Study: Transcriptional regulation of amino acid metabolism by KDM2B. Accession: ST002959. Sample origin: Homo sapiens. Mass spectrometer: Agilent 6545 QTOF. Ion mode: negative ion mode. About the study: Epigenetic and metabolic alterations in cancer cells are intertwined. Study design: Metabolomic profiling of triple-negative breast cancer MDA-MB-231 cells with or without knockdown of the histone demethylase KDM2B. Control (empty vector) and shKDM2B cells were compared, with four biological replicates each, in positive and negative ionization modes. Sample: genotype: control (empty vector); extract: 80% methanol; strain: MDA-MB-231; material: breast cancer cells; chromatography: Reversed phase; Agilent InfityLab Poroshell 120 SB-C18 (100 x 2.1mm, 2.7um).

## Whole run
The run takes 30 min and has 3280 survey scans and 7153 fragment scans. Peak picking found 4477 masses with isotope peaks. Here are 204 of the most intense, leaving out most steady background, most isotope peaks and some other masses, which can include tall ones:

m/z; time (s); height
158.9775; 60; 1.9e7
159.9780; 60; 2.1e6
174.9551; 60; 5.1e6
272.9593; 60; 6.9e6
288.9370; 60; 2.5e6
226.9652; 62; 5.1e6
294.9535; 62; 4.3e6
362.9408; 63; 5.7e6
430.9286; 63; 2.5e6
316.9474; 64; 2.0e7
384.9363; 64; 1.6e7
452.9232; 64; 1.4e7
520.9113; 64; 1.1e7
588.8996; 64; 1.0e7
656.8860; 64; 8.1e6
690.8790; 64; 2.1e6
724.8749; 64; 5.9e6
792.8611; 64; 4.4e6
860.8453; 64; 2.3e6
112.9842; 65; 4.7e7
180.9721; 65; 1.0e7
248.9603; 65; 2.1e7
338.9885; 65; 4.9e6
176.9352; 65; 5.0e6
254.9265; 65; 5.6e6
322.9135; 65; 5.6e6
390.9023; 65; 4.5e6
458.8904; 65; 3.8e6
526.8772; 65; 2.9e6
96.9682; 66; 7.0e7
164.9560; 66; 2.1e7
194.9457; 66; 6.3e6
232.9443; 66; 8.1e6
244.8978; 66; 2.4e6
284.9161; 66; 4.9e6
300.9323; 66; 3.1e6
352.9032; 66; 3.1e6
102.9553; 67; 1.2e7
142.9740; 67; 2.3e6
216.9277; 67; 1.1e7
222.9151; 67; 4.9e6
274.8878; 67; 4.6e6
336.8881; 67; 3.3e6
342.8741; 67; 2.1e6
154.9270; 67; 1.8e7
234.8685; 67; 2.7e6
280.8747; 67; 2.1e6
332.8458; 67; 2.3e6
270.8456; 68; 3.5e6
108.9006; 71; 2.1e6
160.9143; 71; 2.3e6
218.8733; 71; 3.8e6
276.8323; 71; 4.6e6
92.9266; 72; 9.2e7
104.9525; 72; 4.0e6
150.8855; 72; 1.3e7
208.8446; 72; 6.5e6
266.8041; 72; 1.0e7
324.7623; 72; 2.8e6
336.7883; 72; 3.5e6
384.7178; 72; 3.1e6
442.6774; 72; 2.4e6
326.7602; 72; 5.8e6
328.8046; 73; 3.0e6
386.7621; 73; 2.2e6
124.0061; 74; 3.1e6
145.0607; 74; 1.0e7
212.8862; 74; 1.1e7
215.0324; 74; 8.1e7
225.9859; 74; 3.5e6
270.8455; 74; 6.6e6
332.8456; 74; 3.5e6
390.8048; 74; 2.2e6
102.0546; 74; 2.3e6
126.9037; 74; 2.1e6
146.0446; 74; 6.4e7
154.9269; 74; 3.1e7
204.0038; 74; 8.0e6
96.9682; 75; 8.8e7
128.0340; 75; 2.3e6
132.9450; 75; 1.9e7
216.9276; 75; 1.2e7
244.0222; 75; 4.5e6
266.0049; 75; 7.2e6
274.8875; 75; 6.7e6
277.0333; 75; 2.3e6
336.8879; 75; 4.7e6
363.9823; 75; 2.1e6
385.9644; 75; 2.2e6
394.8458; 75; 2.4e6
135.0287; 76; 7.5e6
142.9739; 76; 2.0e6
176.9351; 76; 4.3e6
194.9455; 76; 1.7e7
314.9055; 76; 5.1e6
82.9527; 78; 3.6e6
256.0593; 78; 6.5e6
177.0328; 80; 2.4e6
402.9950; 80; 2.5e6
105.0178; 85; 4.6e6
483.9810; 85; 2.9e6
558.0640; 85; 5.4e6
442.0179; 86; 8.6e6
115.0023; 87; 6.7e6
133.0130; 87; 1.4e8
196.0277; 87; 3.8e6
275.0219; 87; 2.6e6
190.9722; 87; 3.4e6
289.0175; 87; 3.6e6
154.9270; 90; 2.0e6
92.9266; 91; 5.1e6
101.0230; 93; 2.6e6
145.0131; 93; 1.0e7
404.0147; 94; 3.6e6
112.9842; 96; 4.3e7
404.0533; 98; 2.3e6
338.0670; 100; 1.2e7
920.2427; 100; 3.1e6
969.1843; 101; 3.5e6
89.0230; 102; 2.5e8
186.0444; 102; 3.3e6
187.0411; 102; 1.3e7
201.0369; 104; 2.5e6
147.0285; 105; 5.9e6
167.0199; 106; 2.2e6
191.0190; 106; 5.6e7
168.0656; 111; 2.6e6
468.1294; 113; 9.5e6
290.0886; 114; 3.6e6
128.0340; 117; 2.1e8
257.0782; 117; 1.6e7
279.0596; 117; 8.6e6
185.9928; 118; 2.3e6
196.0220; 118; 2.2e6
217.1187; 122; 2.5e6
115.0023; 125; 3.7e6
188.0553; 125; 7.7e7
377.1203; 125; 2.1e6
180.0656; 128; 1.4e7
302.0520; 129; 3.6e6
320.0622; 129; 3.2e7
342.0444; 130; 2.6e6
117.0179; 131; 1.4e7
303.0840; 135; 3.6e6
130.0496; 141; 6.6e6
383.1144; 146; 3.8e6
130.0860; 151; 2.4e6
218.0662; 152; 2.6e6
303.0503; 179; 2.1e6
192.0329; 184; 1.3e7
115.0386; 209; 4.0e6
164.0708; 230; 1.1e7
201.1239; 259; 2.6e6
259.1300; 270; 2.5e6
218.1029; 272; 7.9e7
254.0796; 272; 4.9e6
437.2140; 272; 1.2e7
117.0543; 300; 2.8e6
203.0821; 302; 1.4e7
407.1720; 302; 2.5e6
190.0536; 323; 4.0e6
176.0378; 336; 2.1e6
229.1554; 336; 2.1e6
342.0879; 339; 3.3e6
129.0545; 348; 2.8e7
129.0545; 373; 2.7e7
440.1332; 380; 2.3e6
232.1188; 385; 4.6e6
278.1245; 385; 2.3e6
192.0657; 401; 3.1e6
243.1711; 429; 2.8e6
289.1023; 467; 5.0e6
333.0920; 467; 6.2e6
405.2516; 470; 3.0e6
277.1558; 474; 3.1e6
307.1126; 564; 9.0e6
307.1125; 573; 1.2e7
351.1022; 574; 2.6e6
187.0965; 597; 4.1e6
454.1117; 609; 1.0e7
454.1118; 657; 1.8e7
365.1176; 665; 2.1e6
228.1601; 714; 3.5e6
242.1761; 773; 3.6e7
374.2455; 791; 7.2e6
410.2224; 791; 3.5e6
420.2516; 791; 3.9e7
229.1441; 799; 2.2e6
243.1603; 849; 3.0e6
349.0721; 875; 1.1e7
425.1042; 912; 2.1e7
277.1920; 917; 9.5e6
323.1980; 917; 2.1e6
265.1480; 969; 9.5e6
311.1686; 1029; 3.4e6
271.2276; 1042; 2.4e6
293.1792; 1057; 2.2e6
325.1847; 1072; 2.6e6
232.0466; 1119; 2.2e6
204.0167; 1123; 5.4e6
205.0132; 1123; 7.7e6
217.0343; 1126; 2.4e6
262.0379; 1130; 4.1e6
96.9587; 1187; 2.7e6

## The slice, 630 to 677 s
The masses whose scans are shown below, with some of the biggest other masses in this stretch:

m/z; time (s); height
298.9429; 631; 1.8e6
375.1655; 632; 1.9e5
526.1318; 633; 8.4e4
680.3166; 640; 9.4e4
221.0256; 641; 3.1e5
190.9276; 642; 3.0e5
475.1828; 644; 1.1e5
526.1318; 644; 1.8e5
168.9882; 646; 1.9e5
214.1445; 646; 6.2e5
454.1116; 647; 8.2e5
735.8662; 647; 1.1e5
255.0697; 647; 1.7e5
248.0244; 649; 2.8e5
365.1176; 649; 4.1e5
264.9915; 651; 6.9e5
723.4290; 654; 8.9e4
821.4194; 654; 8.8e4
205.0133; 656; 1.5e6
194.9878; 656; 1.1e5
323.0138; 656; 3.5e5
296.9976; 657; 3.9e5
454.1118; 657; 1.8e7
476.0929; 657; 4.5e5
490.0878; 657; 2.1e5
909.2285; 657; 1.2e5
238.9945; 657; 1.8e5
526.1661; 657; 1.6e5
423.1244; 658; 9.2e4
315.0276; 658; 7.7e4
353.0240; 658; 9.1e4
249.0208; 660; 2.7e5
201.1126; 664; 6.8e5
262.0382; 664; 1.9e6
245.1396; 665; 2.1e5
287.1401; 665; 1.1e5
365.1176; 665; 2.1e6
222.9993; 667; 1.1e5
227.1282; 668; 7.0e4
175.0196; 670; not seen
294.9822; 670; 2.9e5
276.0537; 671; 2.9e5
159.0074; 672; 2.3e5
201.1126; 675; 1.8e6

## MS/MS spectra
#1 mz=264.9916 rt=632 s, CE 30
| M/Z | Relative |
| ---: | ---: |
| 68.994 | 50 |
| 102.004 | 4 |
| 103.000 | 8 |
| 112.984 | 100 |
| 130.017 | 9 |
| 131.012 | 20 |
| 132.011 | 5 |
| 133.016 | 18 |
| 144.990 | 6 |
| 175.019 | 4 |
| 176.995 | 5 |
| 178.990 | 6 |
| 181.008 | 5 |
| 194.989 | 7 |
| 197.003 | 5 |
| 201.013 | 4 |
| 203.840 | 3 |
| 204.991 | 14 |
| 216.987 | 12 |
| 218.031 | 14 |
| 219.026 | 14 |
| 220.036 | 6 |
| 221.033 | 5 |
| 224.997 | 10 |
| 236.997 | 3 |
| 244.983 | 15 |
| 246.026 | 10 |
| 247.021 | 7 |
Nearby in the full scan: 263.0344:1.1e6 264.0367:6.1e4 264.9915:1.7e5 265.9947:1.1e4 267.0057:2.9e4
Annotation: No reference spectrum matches. No formula scored well. Precursor loses HF to 244.983, CH4S to 216.987.

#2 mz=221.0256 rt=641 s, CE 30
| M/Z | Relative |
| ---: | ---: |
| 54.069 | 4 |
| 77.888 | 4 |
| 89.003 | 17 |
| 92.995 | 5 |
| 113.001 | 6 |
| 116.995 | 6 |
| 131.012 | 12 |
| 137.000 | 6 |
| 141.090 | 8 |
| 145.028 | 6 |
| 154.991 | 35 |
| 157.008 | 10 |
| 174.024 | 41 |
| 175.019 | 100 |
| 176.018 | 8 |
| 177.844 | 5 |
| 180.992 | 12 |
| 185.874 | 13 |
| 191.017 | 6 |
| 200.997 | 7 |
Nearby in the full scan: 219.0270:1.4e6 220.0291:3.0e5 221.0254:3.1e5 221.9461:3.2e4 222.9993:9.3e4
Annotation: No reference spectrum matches. No formula scored well. Precursor loses CH2O2 to 175.019, CH2O2 + H2O to 157.008.

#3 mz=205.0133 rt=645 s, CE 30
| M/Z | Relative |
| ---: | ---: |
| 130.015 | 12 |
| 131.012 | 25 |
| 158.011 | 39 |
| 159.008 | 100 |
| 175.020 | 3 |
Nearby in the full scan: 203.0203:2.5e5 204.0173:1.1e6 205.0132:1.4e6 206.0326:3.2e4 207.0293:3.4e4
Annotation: Best ion formula, uncertain: C10H5O5-. Another ion of the same compound would help confirm this. Confidence 0.57.

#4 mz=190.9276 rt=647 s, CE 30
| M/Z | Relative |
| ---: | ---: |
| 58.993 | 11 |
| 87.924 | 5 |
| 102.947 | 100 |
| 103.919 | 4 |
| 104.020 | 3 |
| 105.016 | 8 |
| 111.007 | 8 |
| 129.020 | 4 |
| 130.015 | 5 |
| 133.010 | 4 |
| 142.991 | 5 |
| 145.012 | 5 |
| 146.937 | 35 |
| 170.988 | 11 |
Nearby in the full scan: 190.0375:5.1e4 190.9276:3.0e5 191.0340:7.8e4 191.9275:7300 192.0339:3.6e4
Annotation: Reads as inorganic or metal-containing ion. Confidence 0.80.

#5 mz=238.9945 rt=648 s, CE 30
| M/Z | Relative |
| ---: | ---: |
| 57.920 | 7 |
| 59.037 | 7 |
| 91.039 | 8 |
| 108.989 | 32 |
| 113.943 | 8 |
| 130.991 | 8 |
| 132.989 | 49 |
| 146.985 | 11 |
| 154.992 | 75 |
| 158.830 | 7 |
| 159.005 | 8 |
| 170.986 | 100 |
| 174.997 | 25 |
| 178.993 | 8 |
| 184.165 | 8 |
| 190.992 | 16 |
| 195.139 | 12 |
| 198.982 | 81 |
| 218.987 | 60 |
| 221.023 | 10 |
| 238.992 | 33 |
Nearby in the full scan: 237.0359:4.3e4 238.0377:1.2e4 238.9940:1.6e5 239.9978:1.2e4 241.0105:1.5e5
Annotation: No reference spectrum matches. No formula scored well. Precursor loses HF to 218.987.

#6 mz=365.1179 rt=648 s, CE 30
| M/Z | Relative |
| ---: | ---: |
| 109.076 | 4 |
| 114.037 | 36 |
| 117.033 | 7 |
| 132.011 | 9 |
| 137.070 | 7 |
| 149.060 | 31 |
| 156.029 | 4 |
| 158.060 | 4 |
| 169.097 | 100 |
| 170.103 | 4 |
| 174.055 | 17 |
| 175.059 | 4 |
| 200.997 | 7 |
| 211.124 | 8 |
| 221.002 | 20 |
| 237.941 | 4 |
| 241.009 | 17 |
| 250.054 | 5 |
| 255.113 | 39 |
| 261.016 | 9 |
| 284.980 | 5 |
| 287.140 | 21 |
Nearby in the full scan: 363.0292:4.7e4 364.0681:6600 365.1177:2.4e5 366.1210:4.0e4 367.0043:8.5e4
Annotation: [M-H]- of C17H22N2O5S; best candidate, uncertain: COC(=O)C(NC(=O)Cc1ccccc1)C1NC(C(=O)O)C(C)(C)S1. Confidence 0.54.
Annotated peaks:
  m/z 174.055 C10H8NO2-
  m/z 169.097 C8H13N2O2-
  m/z 158.060 C10H8NO-
  m/z 149.060 C9H9O2-
  m/z 137.070 C7H9N2O-
  m/z 132.011 C4H6NO2S-
  m/z 117.033 C8H5O-
  m/z 114.037 C5H8NS-
  m/z 109.076 C6H9N2-
Candidates for C17H22N2O5S [M-H]-, with the chance of each:
  COC(=O)C(NC(=O)Cc1ccccc1)C1NC(C(=O)O)C(C)(C)S1 (0.54)
  COC(=O)C(=CNC(C(=O)O)C(C)(C)S)NC(=O)Cc1ccccc1 (0.06)
  other (0.40)

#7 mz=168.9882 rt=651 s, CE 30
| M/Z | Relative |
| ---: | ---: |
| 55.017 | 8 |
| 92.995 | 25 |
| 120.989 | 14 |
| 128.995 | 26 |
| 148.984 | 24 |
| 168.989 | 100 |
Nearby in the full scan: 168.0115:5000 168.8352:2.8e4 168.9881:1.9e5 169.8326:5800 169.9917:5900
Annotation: Reads as inorganic or metal-containing ion. This scan alone may not settle the call. Confidence 0.78.

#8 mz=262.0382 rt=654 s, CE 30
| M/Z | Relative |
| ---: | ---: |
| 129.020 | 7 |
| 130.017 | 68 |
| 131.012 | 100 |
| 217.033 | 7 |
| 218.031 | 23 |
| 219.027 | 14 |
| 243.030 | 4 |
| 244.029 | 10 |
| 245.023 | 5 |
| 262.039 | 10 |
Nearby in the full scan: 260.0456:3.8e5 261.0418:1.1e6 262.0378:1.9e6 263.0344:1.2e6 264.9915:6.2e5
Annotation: Reads as metal adduct ion. Confidence 0.60.

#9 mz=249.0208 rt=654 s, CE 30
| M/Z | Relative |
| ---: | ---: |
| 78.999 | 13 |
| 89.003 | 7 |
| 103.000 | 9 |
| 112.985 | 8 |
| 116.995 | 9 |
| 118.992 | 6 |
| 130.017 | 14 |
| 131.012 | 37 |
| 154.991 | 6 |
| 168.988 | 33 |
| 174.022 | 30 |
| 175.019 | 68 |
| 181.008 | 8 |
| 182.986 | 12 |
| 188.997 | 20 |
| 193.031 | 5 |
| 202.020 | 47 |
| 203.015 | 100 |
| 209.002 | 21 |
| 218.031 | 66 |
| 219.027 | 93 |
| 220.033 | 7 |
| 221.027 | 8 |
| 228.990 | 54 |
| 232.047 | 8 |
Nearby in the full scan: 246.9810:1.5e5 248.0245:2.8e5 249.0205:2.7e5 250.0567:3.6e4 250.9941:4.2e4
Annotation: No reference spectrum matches. No formula scored well. Precursor loses CH2O2 to 203.015, C2H2O3 to 175.019.

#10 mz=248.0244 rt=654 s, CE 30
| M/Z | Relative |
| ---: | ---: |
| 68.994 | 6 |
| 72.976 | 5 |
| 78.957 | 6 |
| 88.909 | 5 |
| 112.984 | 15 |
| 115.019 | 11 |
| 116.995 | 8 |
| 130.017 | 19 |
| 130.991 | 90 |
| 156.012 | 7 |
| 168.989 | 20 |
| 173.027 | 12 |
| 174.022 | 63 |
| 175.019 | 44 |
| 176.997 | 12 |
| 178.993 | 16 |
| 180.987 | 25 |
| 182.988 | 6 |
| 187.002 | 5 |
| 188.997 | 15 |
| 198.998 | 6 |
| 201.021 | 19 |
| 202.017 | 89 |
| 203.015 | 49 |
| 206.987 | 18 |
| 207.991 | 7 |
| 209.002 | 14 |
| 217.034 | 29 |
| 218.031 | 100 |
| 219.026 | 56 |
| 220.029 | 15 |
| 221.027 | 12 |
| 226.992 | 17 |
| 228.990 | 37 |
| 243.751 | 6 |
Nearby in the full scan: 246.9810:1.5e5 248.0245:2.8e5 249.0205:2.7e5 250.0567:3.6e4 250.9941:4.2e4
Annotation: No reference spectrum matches. No formula scored well. Precursor loses CH2O2 to 202.017, C2H2O3 to 174.022.

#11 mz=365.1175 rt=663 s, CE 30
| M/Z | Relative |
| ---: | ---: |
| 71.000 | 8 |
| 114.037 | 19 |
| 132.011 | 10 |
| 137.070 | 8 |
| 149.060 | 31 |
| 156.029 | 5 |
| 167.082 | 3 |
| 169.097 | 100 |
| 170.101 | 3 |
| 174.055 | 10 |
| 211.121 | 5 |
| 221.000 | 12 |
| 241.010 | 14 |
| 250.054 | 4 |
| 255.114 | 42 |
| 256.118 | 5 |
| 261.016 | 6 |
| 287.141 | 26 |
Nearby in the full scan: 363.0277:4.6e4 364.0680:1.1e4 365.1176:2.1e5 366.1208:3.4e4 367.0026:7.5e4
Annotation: [M-H]- of C17H22N2O5S; best candidate, uncertain: COC(=O)C(NC(=O)Cc1ccccc1)C1NC(C(=O)O)C(C)(C)S1. Confidence 0.54.
Annotated peaks:
  m/z 221.000 C9H5N2O3S-
  m/z 211.121 C14H15N2-
  m/z 174.055 C10H8NO2-
  m/z 169.097 C8H13N2O2-
  m/z 156.029 C6H6NO4-
  m/z 149.060 C9H9O2-
  m/z 137.070 C7H9N2O-
  m/z 132.011 C4H6NO2S-
  m/z 114.037 C5H8NS-
Candidates for C17H22N2O5S [M-H]-, with the chance of each:
  COC(=O)C(NC(=O)Cc1ccccc1)C1NC(C(=O)O)C(C)(C)S1 (0.54)
  COC(=O)C(=CNC(C(=O)O)C(C)(C)S)NC(=O)Cc1ccccc1 (0.06)
  other (0.40)

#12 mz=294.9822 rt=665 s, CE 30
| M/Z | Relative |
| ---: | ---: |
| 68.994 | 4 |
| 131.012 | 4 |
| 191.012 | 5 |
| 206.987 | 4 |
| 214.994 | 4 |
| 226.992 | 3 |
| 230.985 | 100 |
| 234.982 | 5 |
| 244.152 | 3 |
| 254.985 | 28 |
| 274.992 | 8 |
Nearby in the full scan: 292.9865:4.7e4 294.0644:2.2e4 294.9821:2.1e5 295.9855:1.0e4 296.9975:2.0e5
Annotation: Reads as inorganic or metal-containing ion. Confidence 0.80.

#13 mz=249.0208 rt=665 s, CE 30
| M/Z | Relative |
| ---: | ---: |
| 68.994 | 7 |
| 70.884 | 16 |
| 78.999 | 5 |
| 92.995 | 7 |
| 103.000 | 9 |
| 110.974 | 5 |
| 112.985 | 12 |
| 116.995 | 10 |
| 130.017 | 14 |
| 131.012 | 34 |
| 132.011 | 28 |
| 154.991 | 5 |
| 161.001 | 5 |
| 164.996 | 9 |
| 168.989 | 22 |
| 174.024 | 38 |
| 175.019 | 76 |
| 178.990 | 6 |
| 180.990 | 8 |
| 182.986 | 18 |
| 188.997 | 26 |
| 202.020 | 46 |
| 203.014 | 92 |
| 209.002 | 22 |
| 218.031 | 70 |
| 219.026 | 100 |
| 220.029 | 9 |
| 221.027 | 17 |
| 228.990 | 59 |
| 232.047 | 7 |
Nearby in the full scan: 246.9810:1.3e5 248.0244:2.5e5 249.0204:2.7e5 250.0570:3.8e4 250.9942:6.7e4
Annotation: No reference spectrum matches. No formula scored well. Precursor loses CH2O2 to 203.014, C2H4O2 to 188.997, C2H2O3 to 175.019.

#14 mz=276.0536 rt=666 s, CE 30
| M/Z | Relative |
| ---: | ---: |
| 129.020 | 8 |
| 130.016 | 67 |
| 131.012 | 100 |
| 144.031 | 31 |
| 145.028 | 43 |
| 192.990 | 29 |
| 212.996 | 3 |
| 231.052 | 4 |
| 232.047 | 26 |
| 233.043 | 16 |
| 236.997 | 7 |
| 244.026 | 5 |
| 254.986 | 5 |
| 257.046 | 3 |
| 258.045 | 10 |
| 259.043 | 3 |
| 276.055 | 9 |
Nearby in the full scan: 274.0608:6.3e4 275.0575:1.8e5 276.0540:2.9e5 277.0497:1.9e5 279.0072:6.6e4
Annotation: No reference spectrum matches. Tentative formulas, best first: C13H11ClN3O2- 0.11.

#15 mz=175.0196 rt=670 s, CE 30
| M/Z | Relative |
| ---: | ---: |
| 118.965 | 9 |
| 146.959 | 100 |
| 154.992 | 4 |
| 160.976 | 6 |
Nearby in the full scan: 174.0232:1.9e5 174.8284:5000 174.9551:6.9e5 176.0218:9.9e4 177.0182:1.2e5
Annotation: Reads as inorganic or metal-containing ion. Confidence 0.80.

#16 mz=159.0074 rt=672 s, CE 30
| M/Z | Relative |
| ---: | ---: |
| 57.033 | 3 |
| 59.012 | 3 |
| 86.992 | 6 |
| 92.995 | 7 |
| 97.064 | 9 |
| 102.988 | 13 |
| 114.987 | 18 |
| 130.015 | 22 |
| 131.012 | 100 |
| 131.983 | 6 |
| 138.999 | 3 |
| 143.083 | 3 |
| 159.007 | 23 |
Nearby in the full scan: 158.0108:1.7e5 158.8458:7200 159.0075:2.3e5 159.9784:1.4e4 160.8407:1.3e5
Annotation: C9H3O3-; most likely C9H4O3 as [M-H]-. No structure assigned. Confidence 0.83.

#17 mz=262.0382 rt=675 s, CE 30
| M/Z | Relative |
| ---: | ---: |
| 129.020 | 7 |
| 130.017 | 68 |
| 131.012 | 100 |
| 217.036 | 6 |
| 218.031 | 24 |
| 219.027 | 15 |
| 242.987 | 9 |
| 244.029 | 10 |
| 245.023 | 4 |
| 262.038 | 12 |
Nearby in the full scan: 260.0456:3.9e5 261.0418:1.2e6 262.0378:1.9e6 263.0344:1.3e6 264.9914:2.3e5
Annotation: Reads as metal adduct ion. Confidence 0.60.

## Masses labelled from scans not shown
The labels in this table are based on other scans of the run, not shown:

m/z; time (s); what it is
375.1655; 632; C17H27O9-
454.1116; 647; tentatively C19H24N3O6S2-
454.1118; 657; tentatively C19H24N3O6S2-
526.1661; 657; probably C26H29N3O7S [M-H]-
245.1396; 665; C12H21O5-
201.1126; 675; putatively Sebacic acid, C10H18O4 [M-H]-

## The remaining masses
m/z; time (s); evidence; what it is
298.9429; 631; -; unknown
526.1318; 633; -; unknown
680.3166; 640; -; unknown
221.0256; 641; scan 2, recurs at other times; unknown (perhaps background, or a peak's tail)
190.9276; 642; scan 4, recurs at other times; probably an inorganic or metal-containing ion (perhaps background, or a peak's tail)
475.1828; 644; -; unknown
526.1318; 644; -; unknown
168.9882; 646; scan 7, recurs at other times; probably an inorganic or metal-containing ion (perhaps background, or a peak's tail)
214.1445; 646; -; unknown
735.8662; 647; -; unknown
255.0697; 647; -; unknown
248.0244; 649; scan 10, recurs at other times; unknown (perhaps background, or a peak's tail)
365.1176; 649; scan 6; tentatively COC(=O)C(NC(=O)Cc1ccccc1)C1NC(C(=O)O)C(C)(C)S1, C17H22N2O5S [M-H]-
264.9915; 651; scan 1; unknown
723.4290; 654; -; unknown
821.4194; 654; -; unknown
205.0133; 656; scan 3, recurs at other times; tentatively C10H5O5- (perhaps background, or a peak's tail)
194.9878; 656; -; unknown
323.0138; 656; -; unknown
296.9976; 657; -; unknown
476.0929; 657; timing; probably [M+Na-2H]- of the molecule that gives 454.1118 (tentatively C19H25N3O6S2)
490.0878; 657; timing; probably [M+Cl]- of the molecule that gives 454.1118 (tentatively C19H25N3O6S2)
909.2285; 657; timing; probably [2M-H]- of the molecule that gives 454.1118 (tentatively C19H25N3O6S2)
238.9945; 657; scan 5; unknown
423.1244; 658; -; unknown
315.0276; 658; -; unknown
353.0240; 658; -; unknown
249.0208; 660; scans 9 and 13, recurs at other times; unknown (perhaps background, or a peak's tail)
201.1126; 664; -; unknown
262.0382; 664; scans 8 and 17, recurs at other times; probably a metal adduct ion (perhaps background, or a peak's tail)
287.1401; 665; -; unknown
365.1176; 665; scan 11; tentatively COC(=O)C(NC(=O)Cc1ccccc1)C1NC(C(=O)O)C(C)(C)S1, C17H22N2O5S [M-H]-
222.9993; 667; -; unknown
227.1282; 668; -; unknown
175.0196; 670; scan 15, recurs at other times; probably an inorganic or metal-containing ion (not in the survey scan, so doubtful) (perhaps background, or a peak's tail)
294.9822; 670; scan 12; probably an inorganic or metal-containing ion
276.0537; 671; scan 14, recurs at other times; unknown (perhaps background, or a peak's tail)
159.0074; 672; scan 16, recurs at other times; probably C9H4O3 [M-H]- (perhaps background, or a peak's tail)

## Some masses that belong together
- At 657 s, 4 masses probably come from one molecule, C19H25N3O6S2: 454.1118 [M-H]-, 490.0878 [M+Cl]-, 476.0929 [M+Na-2H]- and 909.2285 [2M-H]-.